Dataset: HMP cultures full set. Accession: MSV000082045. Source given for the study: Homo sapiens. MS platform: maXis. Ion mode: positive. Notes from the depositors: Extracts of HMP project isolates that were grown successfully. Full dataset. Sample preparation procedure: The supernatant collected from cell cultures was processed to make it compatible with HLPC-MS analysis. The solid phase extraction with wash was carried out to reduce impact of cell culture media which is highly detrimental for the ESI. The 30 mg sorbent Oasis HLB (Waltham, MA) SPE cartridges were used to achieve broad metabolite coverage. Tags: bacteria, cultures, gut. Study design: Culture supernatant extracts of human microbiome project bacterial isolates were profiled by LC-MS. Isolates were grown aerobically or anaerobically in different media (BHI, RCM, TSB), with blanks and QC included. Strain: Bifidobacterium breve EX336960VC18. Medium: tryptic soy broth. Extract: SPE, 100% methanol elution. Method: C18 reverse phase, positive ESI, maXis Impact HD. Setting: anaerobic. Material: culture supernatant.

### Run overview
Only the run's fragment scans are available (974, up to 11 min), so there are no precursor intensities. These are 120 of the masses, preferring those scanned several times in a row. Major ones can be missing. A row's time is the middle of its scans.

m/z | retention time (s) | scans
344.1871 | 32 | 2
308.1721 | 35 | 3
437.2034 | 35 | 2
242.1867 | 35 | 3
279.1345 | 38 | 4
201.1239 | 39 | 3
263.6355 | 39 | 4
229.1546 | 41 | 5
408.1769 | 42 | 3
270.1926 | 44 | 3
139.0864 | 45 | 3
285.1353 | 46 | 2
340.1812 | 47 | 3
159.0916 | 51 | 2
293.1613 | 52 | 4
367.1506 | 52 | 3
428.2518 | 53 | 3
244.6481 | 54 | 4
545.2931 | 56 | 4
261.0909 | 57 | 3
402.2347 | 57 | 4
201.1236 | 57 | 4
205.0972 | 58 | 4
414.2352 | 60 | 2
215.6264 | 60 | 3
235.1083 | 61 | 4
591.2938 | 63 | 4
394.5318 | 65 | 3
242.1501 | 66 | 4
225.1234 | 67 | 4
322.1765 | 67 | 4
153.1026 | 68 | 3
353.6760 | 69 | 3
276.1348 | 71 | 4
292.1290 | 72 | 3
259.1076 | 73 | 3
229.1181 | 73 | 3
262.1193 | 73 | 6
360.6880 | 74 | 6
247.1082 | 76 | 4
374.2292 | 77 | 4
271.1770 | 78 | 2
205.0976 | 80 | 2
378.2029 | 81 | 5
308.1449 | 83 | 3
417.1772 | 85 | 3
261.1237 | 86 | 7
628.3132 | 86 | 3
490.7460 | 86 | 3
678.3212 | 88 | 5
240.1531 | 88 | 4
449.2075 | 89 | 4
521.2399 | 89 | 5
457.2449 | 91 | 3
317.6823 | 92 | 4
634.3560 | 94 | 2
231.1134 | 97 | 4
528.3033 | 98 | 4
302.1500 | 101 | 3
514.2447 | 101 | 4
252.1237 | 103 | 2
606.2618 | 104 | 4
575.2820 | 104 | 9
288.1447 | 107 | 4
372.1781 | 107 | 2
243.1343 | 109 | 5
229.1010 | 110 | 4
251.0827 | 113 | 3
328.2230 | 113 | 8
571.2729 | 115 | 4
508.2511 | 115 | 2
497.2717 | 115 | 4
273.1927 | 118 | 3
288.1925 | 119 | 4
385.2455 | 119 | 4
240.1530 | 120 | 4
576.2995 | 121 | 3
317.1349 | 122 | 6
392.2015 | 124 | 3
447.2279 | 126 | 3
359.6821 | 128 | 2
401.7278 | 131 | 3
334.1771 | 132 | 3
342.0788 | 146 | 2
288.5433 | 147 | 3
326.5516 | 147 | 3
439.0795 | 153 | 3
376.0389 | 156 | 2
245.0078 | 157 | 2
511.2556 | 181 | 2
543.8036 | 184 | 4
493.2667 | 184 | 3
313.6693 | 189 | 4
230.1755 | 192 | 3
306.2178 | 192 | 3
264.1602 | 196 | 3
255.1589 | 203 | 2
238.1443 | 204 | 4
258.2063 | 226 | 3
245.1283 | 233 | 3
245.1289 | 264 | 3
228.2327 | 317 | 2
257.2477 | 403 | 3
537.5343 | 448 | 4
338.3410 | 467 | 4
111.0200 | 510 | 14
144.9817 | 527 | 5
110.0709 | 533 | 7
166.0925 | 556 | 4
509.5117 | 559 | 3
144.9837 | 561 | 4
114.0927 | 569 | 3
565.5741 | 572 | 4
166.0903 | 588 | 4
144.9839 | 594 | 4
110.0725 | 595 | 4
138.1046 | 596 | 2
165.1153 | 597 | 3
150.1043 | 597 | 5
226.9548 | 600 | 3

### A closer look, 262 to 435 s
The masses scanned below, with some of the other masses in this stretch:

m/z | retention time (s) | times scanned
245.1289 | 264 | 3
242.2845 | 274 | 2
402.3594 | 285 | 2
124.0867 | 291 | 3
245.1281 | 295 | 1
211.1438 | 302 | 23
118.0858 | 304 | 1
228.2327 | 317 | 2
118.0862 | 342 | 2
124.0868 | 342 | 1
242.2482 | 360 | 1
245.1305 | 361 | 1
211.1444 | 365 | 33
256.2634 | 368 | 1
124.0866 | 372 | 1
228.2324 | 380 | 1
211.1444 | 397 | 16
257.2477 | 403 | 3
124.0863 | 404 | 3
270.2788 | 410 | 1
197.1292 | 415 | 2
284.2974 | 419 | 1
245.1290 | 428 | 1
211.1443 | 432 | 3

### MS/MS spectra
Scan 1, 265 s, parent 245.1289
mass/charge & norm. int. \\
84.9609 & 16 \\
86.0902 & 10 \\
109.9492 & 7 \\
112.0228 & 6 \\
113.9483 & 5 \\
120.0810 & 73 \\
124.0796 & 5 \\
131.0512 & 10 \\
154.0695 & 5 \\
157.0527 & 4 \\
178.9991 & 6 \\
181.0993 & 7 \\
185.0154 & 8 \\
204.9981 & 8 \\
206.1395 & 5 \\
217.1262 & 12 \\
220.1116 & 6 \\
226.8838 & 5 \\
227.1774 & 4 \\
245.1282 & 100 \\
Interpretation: Likely formula C14H16N2O2 ([M+H]+, ion C14H17N2O2+). Confidence 0.79.
Chance of each structure for C14H16N2O2 [M+H]+: cyclo(L-Phe-D-Pro), O=C1NC(Cc2ccccc2)C(=O)N2CCCC12: 0.34 | something else: 0.66
Assigned peaks: m/z 120.0810 C8H10N+ (C6H7NO2 lost) | m/z 245.1282 precursor

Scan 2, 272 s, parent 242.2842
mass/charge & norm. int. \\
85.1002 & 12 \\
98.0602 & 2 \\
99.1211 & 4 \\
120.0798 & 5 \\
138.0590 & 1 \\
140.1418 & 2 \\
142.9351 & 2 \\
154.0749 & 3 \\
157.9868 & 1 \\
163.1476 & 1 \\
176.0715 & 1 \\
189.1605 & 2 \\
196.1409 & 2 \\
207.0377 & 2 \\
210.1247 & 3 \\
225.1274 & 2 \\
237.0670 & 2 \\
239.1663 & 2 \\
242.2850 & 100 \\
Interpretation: Composition C16H36N+; not identified further.

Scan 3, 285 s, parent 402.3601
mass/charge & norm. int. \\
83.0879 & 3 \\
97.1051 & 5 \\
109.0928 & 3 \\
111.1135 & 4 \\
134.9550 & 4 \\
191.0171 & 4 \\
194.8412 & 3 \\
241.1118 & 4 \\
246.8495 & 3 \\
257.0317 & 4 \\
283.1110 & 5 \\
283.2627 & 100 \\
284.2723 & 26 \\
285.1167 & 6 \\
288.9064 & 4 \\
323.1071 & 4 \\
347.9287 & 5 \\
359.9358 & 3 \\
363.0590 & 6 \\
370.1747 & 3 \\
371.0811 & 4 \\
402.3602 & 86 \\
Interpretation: Tentatively 2-hexadecanoyloxyethyl-bis(2-hydroxyethyl)-methylazanium, CCCCCCCCCCCCCCCC(=O)OCC[N+](C)(CCO)CCO or a related isomer (C23H48NO4, [M]+). A better scan would help confirm this. Confidence 0.63.
Assigned peaks: m/z 283.2627 C18H35O2+ (C5H13NO2 lost) | m/z 402.3602 precursor

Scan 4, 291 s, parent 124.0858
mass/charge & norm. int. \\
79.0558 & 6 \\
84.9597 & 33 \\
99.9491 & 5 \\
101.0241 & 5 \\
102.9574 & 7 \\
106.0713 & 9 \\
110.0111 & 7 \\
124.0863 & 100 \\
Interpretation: Tentative composition C6H10N3+. A better scan would help confirm this.

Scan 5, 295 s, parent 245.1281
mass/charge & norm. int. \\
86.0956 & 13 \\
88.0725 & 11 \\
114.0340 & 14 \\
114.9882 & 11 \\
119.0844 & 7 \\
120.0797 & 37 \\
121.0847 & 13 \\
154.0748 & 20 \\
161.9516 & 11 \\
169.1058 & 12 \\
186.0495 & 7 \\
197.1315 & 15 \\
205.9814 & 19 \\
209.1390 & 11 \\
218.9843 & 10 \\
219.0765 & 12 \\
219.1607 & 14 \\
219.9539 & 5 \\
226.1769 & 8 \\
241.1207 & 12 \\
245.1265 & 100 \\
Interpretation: Likely formula C14H16N2O2 ([M+H]+, ion C14H17N2O2+).

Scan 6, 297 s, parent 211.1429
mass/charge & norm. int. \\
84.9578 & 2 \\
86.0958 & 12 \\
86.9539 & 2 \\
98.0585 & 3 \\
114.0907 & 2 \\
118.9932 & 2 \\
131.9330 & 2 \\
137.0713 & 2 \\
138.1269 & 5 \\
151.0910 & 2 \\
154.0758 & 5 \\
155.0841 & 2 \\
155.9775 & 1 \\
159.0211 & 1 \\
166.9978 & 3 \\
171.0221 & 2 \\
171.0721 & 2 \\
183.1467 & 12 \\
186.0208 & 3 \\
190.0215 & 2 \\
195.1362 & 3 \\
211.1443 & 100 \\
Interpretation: Tentative composition C11H19N2O2+.

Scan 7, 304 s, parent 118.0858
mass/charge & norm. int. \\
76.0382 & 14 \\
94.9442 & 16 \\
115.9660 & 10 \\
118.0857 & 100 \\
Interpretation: Tentative composition C5H12NO2+.

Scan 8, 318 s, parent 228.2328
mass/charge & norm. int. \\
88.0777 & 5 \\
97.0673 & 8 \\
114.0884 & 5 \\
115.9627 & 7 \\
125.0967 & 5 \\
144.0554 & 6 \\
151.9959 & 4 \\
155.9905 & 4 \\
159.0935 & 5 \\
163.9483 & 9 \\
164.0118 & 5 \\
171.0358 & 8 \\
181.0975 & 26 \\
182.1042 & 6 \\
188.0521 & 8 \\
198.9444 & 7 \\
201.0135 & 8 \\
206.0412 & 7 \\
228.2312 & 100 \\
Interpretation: Tentative composition C14H30NO+. A better scan would help confirm this.

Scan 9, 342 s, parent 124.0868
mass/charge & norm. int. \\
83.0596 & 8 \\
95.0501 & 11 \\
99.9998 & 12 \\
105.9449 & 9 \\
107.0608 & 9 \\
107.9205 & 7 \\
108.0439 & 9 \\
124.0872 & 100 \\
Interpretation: Composition C6H10N3+; not identified further.

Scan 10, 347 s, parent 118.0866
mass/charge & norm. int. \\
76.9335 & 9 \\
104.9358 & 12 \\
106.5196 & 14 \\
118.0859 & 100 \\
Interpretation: Tentative composition C5H12NO2+.

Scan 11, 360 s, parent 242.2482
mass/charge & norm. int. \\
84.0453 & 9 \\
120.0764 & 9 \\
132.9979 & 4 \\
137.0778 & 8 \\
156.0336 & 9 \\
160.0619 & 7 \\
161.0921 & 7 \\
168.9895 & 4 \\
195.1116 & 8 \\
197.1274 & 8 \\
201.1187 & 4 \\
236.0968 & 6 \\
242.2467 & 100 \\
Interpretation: Tentative composition C15H32NO+. A better scan would help confirm this.

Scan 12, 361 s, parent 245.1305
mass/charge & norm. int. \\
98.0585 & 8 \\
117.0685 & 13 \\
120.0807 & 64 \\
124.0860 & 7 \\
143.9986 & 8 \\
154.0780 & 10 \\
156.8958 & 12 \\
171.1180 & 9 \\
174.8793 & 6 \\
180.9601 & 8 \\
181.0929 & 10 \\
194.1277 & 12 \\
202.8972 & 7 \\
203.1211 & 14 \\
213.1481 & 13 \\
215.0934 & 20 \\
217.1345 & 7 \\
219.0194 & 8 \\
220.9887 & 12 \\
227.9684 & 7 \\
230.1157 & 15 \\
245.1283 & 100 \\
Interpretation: Tentative composition C14H17N2O2+. A better scan would help confirm this.

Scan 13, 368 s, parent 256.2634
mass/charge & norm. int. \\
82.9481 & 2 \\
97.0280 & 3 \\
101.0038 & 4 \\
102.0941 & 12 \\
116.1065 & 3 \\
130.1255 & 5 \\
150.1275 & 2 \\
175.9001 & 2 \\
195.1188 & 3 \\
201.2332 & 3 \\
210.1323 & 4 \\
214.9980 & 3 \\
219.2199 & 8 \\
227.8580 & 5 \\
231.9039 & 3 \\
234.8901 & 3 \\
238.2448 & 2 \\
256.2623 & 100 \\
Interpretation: Tentative composition C16H34NO+. A better scan would help confirm this.

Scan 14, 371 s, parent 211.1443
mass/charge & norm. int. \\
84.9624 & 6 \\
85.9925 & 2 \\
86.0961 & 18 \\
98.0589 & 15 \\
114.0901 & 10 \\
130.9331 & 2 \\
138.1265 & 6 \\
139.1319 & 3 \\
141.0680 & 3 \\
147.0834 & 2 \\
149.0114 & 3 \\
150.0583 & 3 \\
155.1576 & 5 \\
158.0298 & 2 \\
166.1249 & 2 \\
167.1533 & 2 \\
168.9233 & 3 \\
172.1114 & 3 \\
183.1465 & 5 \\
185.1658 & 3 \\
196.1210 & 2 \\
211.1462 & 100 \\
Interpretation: Small ions: 86.0961 C5H12N+. Tentative formulas, best first: C11H19N2O2+, score 0.32.

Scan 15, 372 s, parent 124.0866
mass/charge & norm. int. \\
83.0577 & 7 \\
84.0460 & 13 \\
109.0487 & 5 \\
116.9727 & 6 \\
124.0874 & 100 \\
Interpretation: Tentative composition C6H10N3+.

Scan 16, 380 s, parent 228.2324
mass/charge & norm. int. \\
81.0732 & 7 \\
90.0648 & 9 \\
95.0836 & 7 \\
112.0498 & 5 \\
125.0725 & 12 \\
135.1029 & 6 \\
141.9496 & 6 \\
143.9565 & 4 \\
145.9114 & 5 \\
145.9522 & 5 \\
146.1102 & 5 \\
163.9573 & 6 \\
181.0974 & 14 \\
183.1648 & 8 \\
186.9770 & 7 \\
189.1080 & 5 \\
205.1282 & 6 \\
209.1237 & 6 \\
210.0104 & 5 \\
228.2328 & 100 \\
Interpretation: Tentative composition C14H30NO+. A better scan would help confirm this.

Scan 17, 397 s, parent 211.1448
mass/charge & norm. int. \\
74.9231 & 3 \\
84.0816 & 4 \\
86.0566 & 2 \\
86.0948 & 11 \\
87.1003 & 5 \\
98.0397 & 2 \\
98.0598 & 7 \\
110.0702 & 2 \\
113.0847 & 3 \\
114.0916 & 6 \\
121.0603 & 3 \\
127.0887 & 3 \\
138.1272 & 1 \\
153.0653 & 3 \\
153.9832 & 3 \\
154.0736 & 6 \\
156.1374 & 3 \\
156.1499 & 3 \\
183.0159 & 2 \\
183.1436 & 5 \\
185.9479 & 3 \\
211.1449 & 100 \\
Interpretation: Composition C11H19N2O2+; not identified further.

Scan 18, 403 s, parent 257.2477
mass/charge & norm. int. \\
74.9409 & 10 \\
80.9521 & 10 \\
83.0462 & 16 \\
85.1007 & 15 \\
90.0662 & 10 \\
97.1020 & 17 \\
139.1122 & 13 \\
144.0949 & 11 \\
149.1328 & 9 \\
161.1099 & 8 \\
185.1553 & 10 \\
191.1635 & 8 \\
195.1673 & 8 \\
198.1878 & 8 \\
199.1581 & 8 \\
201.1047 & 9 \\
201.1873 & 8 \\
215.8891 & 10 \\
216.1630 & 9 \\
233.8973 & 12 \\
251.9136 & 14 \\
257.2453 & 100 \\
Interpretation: Tentative composition C16H33O2+.

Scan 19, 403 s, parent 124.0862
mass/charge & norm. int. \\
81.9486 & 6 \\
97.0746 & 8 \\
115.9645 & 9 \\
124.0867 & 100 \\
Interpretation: Composition C6H10N3+; not identified further. A better scan would help confirm this.

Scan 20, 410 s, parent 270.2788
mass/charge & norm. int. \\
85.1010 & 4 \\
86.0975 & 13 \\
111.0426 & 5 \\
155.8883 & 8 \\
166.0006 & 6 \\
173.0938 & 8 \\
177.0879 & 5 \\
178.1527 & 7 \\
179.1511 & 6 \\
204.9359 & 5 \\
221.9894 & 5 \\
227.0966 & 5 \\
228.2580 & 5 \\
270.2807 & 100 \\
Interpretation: Tentative composition C17H36NO+.

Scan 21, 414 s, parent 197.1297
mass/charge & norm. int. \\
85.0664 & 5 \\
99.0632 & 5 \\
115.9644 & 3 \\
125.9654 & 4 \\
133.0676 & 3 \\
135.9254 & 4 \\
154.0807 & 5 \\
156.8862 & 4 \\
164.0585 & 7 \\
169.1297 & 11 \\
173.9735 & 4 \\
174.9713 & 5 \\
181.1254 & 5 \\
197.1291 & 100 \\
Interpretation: Tentative composition C10H17N2O2+. A better scan would help confirm this.

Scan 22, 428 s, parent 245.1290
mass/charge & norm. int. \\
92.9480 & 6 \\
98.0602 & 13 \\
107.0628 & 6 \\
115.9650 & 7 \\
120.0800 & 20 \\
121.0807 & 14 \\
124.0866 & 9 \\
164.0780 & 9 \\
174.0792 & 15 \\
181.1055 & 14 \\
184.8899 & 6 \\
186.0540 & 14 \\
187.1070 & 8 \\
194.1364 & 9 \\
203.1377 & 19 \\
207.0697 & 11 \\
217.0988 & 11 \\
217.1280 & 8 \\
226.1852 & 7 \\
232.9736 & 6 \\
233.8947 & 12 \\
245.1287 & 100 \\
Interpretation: Tentative composition C14H17N2O2+.

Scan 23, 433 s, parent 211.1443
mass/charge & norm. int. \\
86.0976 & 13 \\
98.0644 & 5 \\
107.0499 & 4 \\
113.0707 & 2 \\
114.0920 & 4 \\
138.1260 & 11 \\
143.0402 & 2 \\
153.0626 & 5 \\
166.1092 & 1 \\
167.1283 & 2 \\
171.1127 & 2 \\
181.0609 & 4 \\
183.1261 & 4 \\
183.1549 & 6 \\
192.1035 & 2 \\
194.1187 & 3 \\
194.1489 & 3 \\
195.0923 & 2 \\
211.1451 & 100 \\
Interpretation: Composition C11H19N2O2+; not identified further.

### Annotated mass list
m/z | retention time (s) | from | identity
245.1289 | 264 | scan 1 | probably C14H16N2O2 [M+H]+
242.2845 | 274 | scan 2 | probably C16H36N+
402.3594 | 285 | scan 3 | tentatively 2-hexadecanoyloxyethyl-bis(2-hydroxyethyl)-methylazanium or an isomer, C23H48NO4 [M]+, usually a lab contaminant
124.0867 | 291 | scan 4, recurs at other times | tentatively C6H10N3+ (perhaps background, or a peak's tail)
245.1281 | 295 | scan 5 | probably C14H16N2O2 [M+H]+
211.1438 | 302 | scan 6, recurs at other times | tentatively C11H19N2O2+ (perhaps background, or a peak's tail)
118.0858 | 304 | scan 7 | tentatively C5H12NO2+
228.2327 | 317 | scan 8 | tentatively C14H30NO+
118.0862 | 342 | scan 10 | tentatively C5H12NO2+
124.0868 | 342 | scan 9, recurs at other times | probably C6H10N3+ (perhaps background, or a peak's tail)
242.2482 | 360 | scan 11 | tentatively C15H32NO+
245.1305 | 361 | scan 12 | tentatively C14H17N2O2+
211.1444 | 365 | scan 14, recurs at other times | no label (perhaps background, or a peak's tail)
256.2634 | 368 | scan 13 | tentatively C16H34NO+
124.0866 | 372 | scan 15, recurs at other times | tentatively C6H10N3+ (perhaps background, or a peak's tail)
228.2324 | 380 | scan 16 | tentatively C14H30NO+
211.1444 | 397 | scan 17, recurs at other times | probably C11H19N2O2+ (perhaps background, or a peak's tail)
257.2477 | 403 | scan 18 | tentatively C16H33O2+
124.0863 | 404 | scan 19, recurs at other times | probably C6H10N3+ (perhaps background, or a peak's tail)
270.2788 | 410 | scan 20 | tentatively C17H36NO+
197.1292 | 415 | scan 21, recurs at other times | tentatively C10H17N2O2+ (perhaps background, or a peak's tail)
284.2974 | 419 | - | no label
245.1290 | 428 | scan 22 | tentatively C14H17N2O2+
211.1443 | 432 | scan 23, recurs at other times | probably C11H19N2O2+ (perhaps background, or a peak's tail)